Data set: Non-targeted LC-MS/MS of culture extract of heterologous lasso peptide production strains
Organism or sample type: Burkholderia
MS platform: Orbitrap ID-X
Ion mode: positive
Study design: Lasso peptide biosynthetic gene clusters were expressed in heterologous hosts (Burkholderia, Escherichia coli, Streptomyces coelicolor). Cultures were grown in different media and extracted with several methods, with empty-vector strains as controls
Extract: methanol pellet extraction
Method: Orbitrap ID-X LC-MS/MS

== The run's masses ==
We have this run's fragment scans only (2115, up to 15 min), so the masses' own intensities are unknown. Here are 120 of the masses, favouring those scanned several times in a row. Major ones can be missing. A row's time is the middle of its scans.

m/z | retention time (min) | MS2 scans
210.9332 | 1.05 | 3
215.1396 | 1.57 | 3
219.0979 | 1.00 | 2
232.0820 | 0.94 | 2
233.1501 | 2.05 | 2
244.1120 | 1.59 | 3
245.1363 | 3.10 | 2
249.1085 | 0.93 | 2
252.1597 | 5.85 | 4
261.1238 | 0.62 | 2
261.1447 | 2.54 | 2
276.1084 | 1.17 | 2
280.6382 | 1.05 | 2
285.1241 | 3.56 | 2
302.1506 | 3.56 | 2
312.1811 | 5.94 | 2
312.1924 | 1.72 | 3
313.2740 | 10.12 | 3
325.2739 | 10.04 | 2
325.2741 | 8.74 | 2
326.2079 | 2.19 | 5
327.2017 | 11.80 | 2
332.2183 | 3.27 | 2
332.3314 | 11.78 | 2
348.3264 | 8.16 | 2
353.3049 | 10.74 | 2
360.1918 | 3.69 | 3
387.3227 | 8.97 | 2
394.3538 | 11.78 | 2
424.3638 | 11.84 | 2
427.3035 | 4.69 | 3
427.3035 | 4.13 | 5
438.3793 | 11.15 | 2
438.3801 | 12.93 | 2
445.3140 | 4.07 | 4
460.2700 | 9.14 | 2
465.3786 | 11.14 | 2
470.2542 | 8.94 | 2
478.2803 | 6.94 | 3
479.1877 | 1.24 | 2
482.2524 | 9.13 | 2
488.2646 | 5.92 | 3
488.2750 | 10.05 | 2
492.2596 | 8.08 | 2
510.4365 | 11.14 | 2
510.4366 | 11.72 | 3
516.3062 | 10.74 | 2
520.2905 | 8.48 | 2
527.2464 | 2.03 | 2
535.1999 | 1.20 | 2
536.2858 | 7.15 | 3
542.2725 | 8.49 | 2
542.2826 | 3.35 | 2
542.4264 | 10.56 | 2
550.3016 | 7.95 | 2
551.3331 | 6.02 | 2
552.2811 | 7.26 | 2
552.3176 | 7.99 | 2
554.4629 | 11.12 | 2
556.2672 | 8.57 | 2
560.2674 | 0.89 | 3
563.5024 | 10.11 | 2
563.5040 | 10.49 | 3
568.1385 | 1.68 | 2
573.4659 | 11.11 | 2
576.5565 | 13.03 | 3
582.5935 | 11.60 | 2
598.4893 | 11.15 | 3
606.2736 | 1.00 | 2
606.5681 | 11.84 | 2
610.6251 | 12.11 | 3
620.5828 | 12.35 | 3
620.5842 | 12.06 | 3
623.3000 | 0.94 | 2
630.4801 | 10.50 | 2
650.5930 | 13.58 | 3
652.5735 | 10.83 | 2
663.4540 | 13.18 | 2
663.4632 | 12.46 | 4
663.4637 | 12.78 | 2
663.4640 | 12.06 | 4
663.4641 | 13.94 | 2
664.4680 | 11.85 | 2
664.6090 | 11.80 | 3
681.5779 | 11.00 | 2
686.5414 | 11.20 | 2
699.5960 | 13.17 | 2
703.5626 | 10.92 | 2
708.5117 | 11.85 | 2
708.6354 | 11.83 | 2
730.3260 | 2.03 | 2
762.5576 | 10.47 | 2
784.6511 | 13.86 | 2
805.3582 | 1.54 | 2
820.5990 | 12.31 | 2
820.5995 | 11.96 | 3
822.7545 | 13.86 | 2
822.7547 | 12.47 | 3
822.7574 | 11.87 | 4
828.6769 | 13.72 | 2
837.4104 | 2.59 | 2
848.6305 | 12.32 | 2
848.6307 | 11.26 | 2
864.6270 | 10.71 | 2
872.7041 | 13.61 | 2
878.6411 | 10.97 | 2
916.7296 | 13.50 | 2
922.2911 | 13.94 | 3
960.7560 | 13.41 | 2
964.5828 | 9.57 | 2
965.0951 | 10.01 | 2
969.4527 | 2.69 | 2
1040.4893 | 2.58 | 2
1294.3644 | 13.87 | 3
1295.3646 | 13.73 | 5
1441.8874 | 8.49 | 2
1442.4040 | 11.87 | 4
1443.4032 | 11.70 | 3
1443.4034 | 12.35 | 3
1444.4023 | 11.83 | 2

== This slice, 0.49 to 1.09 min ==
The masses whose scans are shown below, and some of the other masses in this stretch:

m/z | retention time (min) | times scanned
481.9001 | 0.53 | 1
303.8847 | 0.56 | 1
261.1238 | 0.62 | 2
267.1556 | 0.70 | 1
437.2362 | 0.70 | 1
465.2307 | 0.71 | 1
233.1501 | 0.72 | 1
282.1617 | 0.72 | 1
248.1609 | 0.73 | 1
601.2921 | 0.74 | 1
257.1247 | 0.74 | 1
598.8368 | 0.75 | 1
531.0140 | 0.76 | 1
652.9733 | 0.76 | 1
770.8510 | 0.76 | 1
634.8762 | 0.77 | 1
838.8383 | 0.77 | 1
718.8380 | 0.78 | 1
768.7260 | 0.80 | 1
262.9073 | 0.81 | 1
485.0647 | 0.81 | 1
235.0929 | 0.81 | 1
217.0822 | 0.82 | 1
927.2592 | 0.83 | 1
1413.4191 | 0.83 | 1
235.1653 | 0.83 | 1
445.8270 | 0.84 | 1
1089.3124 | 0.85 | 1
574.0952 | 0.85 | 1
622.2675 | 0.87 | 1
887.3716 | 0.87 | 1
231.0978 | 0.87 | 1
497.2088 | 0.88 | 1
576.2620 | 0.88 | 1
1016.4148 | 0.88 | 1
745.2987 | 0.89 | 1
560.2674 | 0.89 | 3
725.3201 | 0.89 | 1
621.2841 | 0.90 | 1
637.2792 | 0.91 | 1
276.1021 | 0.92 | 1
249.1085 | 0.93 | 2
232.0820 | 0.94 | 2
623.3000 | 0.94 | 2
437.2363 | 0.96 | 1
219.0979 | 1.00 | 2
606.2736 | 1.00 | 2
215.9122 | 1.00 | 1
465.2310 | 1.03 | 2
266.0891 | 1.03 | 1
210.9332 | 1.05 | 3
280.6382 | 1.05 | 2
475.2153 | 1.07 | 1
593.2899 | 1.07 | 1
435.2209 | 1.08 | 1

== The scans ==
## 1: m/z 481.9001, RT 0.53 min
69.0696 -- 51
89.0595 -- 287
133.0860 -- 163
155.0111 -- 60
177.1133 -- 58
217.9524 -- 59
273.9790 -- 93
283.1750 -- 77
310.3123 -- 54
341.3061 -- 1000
Low-mass fragments fit 133.0860 C6H13O3+, 89.0595 C4H9O2+, 69.0696 C5H9+. Formula: undetermined. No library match.

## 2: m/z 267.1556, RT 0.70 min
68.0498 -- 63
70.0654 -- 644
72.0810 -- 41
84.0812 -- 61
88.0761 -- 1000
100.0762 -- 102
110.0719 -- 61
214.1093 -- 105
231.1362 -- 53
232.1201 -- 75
C10H23N2O6+; most likely C10H22N2O6 as [M+H]+. No structure assigned. Likely class: Organooxygen compounds.
Peak formulas, by exact mass:
  100.0762 C5H10NO+
  88.0761 C4H10NO+
  84.0812 C5H10N+
  72.0810 C4H10N+
  70.0654 C4H8N+
  68.0498 C4H6N+

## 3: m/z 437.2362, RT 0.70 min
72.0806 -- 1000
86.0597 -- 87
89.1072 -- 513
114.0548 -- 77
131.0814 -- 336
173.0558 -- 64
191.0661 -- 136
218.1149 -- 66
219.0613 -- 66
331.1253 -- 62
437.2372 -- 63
C16H33N6O8+; most likely C16H32N6O8 as [M+H]+. No structure assigned.
Peak formulas, by exact mass:
  437.2372 C16H33N6O8+ precursor
  219.0613 C7H11N2O6+
  191.0661 C6H11N2O5+
  173.0558 C6H9N2O4+
  131.0814 C5H11N2O2+
  114.0548 C5H8NO2+
  89.1072 C4H13N2+
  86.0597 C4H8NO+
  72.0806 C4H10N+

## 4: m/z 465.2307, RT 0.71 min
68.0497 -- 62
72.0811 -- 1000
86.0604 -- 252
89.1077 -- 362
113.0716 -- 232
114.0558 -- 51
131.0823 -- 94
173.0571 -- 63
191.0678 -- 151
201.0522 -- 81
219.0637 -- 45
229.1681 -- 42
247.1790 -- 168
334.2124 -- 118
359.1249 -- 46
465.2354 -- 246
C17H33N6O9+; most likely C17H32N6O9 as [M+H]+. No structure assigned. Likely class: Carboxylic acids and derivatives.
Peak formulas, by exact mass:
  465.2354 C17H33N6O9+ precursor
  247.1790 C13H21N5+•
  201.0522 C8H5N6O+
  191.0678 C7H7N6O+
  173.0571 C7H5N6+
  131.0823 C5H11N2O2+
  114.0558 C5H8NO2+
  113.0716 C5H9N2O+
  89.1077 C4H13N2+
  86.0604 C4H8NO+
  72.0811 C4H10N+
  68.0497 C4H6N+
Chance of each structure for C17H32N6O9 [M+H]+:
  0.17 NCCCCNC(=O)C(CCCN(O)C=O)NC(=O)C(CO)NC(=O)C(N)C(O)C(=O)O (in silico)
  0.83 not listed

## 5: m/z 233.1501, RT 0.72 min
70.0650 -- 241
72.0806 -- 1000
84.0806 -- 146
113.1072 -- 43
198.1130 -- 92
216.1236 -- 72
The ion is C10H21N2O4+.
Peak formulas, by exact mass:
  216.1236 C10H18NO4+
  198.1130 C10H16NO3+
  113.1072 C6H13N2+
  84.0806 C5H10N+
  72.0806 C4H10N+
  70.0650 C4H8N+
Chance of each structure for C10H22N2O5 [M+H-H2O]+:
  0.09 NCCCCNC1C(O)OC(CO)C(O)C1O (in silico)
  0.04 NCCCCNCC(=O)C(O)C(O)C(O)CO (in silico)
  0.87 not listed

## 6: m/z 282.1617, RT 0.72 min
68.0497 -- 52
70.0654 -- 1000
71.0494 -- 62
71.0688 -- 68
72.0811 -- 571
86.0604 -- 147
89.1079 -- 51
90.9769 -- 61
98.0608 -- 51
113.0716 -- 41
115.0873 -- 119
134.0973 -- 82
Low-mass fragments fit 89.1079 C4H13N2+, 86.0604 C4H8NO+, 72.0811 C4H10N+, 71.0494 C4H7O+, 70.0654 C4H8N+, 68.0497 C4H6N+. Candidate ion formulas, none certain: C16H25ClNO+, score 0.09. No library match.

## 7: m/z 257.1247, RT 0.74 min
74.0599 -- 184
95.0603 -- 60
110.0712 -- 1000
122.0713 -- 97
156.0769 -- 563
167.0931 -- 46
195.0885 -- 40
[M+H]+ of C10H16N4O4; probably Thr-His, CC(O)C(N)C(=O)NC(Cc1cnc[nH]1)C(=O)O or a near isomer. Likely class: Carboxylic acids and derivatives.
Peak formulas, by exact mass:
  167.0931 C7H11N4O+
  156.0769 C6H10N3O2+
  122.0713 C6H8N3+
  110.0712 C5H8N3+
  95.0603 C5H7N2+
  74.0599 C3H8NO+

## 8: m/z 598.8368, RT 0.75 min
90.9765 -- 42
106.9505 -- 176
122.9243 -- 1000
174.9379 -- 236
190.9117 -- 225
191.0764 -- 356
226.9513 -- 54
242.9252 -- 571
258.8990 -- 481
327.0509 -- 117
Reads as inorganic or metal-containing ion.

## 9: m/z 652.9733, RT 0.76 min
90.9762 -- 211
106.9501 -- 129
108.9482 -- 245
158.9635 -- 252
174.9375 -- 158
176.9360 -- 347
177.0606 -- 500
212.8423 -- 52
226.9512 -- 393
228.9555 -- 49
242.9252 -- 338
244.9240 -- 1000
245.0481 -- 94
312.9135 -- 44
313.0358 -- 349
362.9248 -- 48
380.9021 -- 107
Reads as inorganic or metal-containing ion.

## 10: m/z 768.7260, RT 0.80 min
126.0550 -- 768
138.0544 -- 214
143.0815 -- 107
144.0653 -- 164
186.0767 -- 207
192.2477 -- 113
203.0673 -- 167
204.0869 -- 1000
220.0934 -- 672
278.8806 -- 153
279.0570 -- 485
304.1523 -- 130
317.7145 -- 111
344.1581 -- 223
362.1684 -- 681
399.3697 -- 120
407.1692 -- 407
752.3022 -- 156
Low-mass fragments fit 144.0653 C6H10NO3+, 143.0815 C6H11N2O2+, 126.0550 C6H8NO2+. Formula: undetermined. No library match.

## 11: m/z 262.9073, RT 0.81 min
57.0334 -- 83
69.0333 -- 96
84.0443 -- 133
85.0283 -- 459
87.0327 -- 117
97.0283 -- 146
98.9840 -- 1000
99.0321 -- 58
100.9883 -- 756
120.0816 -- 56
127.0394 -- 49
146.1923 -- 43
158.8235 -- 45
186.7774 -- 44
Low-mass fragments fit 57.0334 C3H5O+. Formula: undetermined. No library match.

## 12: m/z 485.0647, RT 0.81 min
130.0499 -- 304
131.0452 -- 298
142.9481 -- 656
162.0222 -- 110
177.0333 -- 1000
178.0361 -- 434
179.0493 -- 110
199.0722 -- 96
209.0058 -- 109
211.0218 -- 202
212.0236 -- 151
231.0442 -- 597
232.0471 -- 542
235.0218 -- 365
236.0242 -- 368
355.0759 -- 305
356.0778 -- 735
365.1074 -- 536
Low-mass fragments fit 130.0499 C5H8NO3+. Formula: undetermined. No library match.

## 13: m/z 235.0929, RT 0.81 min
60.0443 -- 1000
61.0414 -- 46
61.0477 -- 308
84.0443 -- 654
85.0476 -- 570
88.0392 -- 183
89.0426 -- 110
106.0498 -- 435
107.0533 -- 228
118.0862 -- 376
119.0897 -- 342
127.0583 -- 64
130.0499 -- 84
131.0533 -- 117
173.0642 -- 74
C8H15N2O6+; most likely C8H14N2O6 as [M+H]+. No structure assigned. Likely class: Carboxylic acids and derivatives.
Peak formulas, by exact mass:
  130.0499 C5H8NO3+
  118.0862 C5H12NO2+
  106.0498 C3H8NO3+
  88.0392 C3H6NO2+
  84.0443 C4H6NO+
  60.0443 C2H6NO+
Chance of each structure for C8H14N2O6 [M+H]+:
  0.44 NC(CCC(=O)NC(CO)C(=O)O)C(=O)O
  0.03 H-glu-ser-oh, NC(CCC(=O)O)C(=O)NC(CO)C(=O)O
  0.53 not listed

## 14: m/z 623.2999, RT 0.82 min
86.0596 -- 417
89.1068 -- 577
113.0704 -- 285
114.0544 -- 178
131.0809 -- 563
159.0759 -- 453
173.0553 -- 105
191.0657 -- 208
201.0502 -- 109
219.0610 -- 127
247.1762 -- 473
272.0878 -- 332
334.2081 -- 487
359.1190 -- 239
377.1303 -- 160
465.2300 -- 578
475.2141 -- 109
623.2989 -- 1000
C23H43N8O12+; most likely C23H42N8O12 as [M+H]+. No structure assigned. Likely class: Carboxylic acids and derivatives.
Peak formulas, by exact mass:
  623.2989 C23H43N8O12+ precursor
  475.2141 C18H31N6O9+
  465.2300 C17H33N6O9+
  377.1303 C13H21N4O9+
  334.2081 C13H28N5O5+
  247.1762 C10H23N4O3+
  219.0610 C7H11N2O6+
  201.0502 C7H9N2O5+
  191.0657 C6H11N2O5+
  173.0553 C6H9N2O4+
  159.0759 C6H11N2O3+
  131.0809 C5H11N2O2+
  114.0544 C5H8NO2+
  113.0704 C5H9N2O+
  89.1068 C4H13N2+
  86.0596 C4H8NO+
Chance of each structure for C23H42N8O12 [M+H]+:
  0.18 Malleobactin X, NCCCCNC(=O)C(CCCN(O)C=O)NC(=O)C(CO)NC(=O)C(NC(=O)C(N)CCCN(O)C=O)C(O)C(=O)O
  0.15 Malleobactin B, NCCCCNC(=O)C(CCCN(O)C=O)NC(=O)C(CO)NC(=O)C(NC(=O)C(CCCNO)NC=O)C(O)C(=O)O
  0.67 not listed

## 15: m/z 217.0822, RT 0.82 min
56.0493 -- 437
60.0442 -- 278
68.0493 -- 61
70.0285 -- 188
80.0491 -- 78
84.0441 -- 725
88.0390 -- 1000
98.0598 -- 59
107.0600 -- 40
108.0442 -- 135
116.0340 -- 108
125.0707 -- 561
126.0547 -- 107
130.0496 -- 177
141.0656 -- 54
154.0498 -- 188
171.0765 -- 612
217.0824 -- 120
C8H13N2O5+; most likely C8H12N2O5 as [M+H]+. No structure assigned. Likely class: Carboxylic acids and derivatives.
Peak formulas, by exact mass:
  217.0824 C8H13N2O5+ precursor
  171.0765 C7H11N2O3+
  154.0498 C7H8NO3+
  141.0656 C6H9N2O2+
  130.0496 C5H8NO3+
  126.0547 C6H8NO2+
  125.0707 C6H9N2O+
  116.0340 C4H6NO3+
  108.0442 C6H6NO+
  107.0600 C6H7N2+
  98.0598 C5H8NO+
  88.0390 C3H6NO2+
  84.0441 C4H6NO+
  80.0491 C5H6N+
  70.0285 C3H4NO+
  68.0493 C4H6N+
  60.0442 C2H6NO+
  56.0493 C3H6N+
Chance of each structure for C8H12N2O5 [M+H]+:
  0.07 NC(CCC1=NC(C(=O)O)CO1)C(=O)O
  0.05 NC(CN1C(=O)CCC1C(=O)O)C(=O)O (in silico)
  0.04 O=C1CCC(C(=O)NC(CO)C(=O)O)N1
  0.84 not listed

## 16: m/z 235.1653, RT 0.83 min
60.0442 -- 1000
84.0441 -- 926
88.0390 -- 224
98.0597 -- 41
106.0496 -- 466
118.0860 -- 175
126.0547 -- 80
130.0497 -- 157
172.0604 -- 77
The ion is C10H23N2O4+. Likely class: Carboxylic acids and derivatives.
Peak formulas, by exact mass:
  126.0547 C6H8NO2+
  118.0860 C5H12NO2+
  106.0496 C3H8NO3+
  98.0597 C5H8NO+
  88.0390 C3H6NO2+
  84.0441 C4H6NO+
  60.0442 C2H6NO+

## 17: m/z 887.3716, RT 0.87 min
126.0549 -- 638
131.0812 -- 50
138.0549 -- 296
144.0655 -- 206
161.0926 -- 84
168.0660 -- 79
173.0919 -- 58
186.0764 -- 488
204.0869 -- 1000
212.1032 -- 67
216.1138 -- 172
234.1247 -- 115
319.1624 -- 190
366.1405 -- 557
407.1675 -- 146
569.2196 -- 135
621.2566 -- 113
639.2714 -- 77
Low-mass fragments fit 173.0919 C7H13N2O3+, 168.0660 C8H10NO3+, 161.0926 C6H13N2O3+, 144.0655 C6H10NO3+, 138.0549 C7H8NO2+, 131.0812 C5H11N2O2+, 126.0549 C6H8NO2+. Formula: undetermined. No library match.

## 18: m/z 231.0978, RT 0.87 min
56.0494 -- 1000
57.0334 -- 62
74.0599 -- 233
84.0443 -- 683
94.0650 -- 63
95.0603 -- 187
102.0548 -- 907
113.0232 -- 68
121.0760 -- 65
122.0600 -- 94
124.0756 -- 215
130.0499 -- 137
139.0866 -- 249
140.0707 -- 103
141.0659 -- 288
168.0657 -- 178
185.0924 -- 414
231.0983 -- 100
The ion is C9H15N2O5+. Likely class: Carboxylic acids and derivatives.
Peak formulas, by exact mass:
  231.0983 C9H15N2O5+ precursor
  185.0924 C8H13N2O3+
  168.0657 C8H10NO3+
  141.0659 C6H9N2O2+
  140.0707 C7H10NO2+
  139.0866 C7H11N2O+
  130.0499 C5H8NO3+
  124.0756 C7H10NO+
  122.0600 C7H8NO+
  121.0760 C7H9N2+
  113.0232 C5H5O3+
  102.0548 C4H8NO2+
  95.0603 C5H7N2+
  94.0650 C6H8N+
  84.0443 C4H6NO+
  74.0599 C3H8NO+
  57.0334 C3H5O+
  56.0494 C3H6N+

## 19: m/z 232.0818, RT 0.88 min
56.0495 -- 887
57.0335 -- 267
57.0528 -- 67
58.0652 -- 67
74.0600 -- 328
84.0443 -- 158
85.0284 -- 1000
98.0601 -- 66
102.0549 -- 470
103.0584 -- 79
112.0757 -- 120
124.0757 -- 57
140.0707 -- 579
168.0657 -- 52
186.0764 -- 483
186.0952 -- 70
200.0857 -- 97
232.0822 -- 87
The ion is C9H14NO6+. Likely class: Carboxylic acids and derivatives.
Peak formulas, by exact mass:
  232.0822 C9H14NO6+ precursor
  186.0764 C8H12NO4+
  168.0657 C8H10NO3+
  140.0707 C7H10NO2+
  124.0757 C7H10NO+
  112.0757 C6H10NO+
  102.0549 C4H8NO2+
  98.0601 C5H8NO+
  85.0284 C4H5O2+
  84.0443 C4H6NO+
  74.0600 C3H8NO+
  58.0652 C3H8N+
  57.0335 C3H5O+
  56.0495 C3H6N+

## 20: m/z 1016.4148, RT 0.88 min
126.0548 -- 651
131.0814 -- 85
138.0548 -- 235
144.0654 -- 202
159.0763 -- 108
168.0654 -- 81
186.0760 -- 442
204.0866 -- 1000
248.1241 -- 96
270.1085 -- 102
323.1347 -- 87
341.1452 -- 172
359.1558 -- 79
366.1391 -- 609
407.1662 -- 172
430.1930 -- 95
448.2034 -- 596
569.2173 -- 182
Low-mass fragments fit 168.0654 C8H10NO3+, 159.0763 C6H11N2O3+, 144.0654 C6H10NO3+, 138.0548 C7H8NO2+, 131.0814 C5H11N2O2+, 126.0548 C6H8NO2+. Formula: undetermined. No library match.

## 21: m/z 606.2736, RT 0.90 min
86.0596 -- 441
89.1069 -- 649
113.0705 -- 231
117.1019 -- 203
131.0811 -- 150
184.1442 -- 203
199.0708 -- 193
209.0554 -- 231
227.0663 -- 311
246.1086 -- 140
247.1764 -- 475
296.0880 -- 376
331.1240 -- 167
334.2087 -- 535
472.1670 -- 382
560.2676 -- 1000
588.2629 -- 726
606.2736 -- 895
C23H40N7O12+; most likely C23H39N7O12 as [M+H]+. No structure assigned.
Peak formulas, by exact mass:
  606.2736 C23H40N7O12+ precursor
  588.2629 C23H38N7O11+
  560.2676 C22H38N7O10+
  472.1670 C18H26N5O10+
  334.2087 C13H28N5O5+
  247.1764 C10H23N4O3+
  246.1086 C9H16N3O5+
  227.0663 C9H11N2O5+
  209.0554 C9H9N2O4+
  199.0708 C8H11N2O4+
  184.1442 C9H18N3O+
  131.0811 C5H11N2O2+
  117.1019 C5H13N2O+
  113.0705 C5H9N2O+
  89.1069 C4H13N2+
  86.0596 C4H8NO+
Chance of each structure for C23H39N7O12 [M+H]+:
  0.14 NCCCCNC(=O)C(CCCN(O)C=O)NC(=O)C(CO)NC(=O)C(NC(=O)C(CCC=O)NC=O)C(O)C(=O)O (in silico)
  0.86 not listed

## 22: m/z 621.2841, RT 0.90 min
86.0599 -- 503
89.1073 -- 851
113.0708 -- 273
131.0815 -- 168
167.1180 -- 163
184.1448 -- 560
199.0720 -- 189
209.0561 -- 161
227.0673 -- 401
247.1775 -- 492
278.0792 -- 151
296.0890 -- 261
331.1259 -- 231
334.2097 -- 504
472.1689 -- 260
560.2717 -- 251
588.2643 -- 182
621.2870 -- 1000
C23H41N8O12+; most likely C23H40N8O12 as [M+H]+. No structure assigned.
Peak formulas, by exact mass:
  621.2870 C23H41N8O12+ precursor
  296.0890 C13H10N7O2+
  278.0792 C13H8N7O+
  227.0673 C10H7N6O+
  184.1448 C9H18N3O+
  167.1180 C9H15N2O+
  131.0815 C5H11N2O2+
  113.0708 C5H9N2O+
  89.1073 C4H13N2+
  86.0599 C4H8NO+

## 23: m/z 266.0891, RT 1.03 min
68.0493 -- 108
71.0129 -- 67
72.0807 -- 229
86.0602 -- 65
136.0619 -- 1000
C10H12N5O4+; most likely C10H11N5O4 as [M+H]+. No structure assigned.
Peak formulas, by exact mass:
  136.0619 C5H6N5+
  86.0602 C4H8NO+
  71.0129 C3H3O2+
  68.0493 C4H6N+
Chance of each structure for C10H11N5O4 [M+H]+:
  0.44 5'-dehydroadenosine, Nc1ncnc2c1ncn2C1OC(C=O)C(O)C1O
  0.15 Adenosine dialdehyde, Nc1ncnc2c1ncn2C(C=O)OC(C=O)CO
  0.41 not listed

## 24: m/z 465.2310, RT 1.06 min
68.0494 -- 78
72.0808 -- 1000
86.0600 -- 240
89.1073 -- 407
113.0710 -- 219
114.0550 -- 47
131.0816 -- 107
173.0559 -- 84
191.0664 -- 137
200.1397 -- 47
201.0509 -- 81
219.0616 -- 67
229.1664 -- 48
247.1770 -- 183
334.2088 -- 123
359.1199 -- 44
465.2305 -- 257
C17H33N6O9+; most likely C17H32N6O9 as [M+H]+. No structure assigned. Likely class: Carboxylic acids and derivatives.
Peak formulas, by exact mass:
  465.2305 C17H33N6O9+ precursor
  334.2088 C13H28N5O5+
  247.1770 C10H23N4O3+
  229.1664 C10H21N4O2+
  200.1397 C9H18N3O2+
  191.0664 C6H11N2O5+
  131.0816 C5H11N2O2+
  114.0550 C5H8NO2+
  113.0710 C5H9N2O+
  89.1073 C4H13N2+
  86.0600 C4H8NO+
  72.0808 C4H10N+
  68.0494 C4H6N+
Chance of each structure for C17H32N6O9 [M+H]+:
  0.17 NCCCCNC(=O)C(CCCN(O)C=O)NC(=O)C(CO)NC(=O)C(N)C(O)C(=O)O (in silico)
  0.83 not listed

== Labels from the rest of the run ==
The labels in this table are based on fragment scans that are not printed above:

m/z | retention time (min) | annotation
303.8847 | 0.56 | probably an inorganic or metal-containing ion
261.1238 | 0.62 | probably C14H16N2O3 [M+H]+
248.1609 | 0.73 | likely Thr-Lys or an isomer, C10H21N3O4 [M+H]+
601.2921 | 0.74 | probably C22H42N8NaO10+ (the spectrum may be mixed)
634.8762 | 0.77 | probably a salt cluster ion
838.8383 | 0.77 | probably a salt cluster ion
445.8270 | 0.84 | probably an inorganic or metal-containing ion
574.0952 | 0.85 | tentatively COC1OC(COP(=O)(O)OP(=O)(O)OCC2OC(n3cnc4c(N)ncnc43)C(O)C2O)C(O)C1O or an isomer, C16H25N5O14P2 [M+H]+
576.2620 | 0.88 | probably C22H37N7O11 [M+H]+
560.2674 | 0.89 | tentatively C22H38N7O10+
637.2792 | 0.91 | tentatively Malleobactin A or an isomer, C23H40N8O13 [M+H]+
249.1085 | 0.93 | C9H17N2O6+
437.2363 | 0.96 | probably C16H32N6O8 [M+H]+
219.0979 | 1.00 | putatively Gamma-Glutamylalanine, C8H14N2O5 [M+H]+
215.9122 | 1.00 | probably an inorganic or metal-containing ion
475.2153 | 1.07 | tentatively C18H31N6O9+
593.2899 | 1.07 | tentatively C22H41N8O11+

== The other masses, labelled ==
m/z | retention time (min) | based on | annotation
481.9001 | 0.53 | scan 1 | unknown
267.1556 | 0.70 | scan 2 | probably C10H22N2O6 [M+H]+
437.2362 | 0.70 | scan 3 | probably C16H32N6O8 [M+H]+
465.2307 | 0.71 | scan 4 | probably C17H32N6O9 [M+H]+
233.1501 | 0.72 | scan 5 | C10H21N2O4+
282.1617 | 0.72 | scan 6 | unknown
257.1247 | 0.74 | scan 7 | likely Thr-His or an isomer, C10H16N4O4 [M+H]+
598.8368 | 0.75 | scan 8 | probably an inorganic or metal-containing ion
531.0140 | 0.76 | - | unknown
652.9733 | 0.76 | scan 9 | probably an inorganic or metal-containing ion
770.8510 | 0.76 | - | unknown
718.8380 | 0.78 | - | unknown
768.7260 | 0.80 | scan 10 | unknown
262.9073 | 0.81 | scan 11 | unknown
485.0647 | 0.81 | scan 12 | unknown
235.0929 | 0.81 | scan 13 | probably C8H14N2O6 [M+H]+
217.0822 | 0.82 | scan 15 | probably C8H12N2O5 [M+H]+
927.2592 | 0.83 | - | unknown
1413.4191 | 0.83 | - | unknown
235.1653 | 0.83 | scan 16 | C10H23N2O4+
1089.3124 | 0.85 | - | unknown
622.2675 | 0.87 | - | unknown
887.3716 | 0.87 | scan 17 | unknown
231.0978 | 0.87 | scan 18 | C9H15N2O5+
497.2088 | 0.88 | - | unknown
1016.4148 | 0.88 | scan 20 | unknown
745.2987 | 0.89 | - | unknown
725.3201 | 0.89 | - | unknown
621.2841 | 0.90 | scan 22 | probably C23H40N8O12 [M+H]+
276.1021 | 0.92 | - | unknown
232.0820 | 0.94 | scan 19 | C9H14NO6+
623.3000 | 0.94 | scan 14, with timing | probably [M+NH4]+ of the molecule that gives 606.2736 (C23H39N7O12)
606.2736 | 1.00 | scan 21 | probably C23H39N7O12 [M+H]+
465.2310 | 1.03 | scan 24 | probably C17H32N6O9 [M+H]+
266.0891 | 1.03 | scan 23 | probably C10H11N5O4 [M+H]+
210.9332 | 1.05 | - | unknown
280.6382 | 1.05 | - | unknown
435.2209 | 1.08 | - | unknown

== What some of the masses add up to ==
- At 1.00 min, 2 masses probably come from one molecule, C23H39N7O12: 606.2736 [M+H]+ and 623.3000 [M+NH4]+.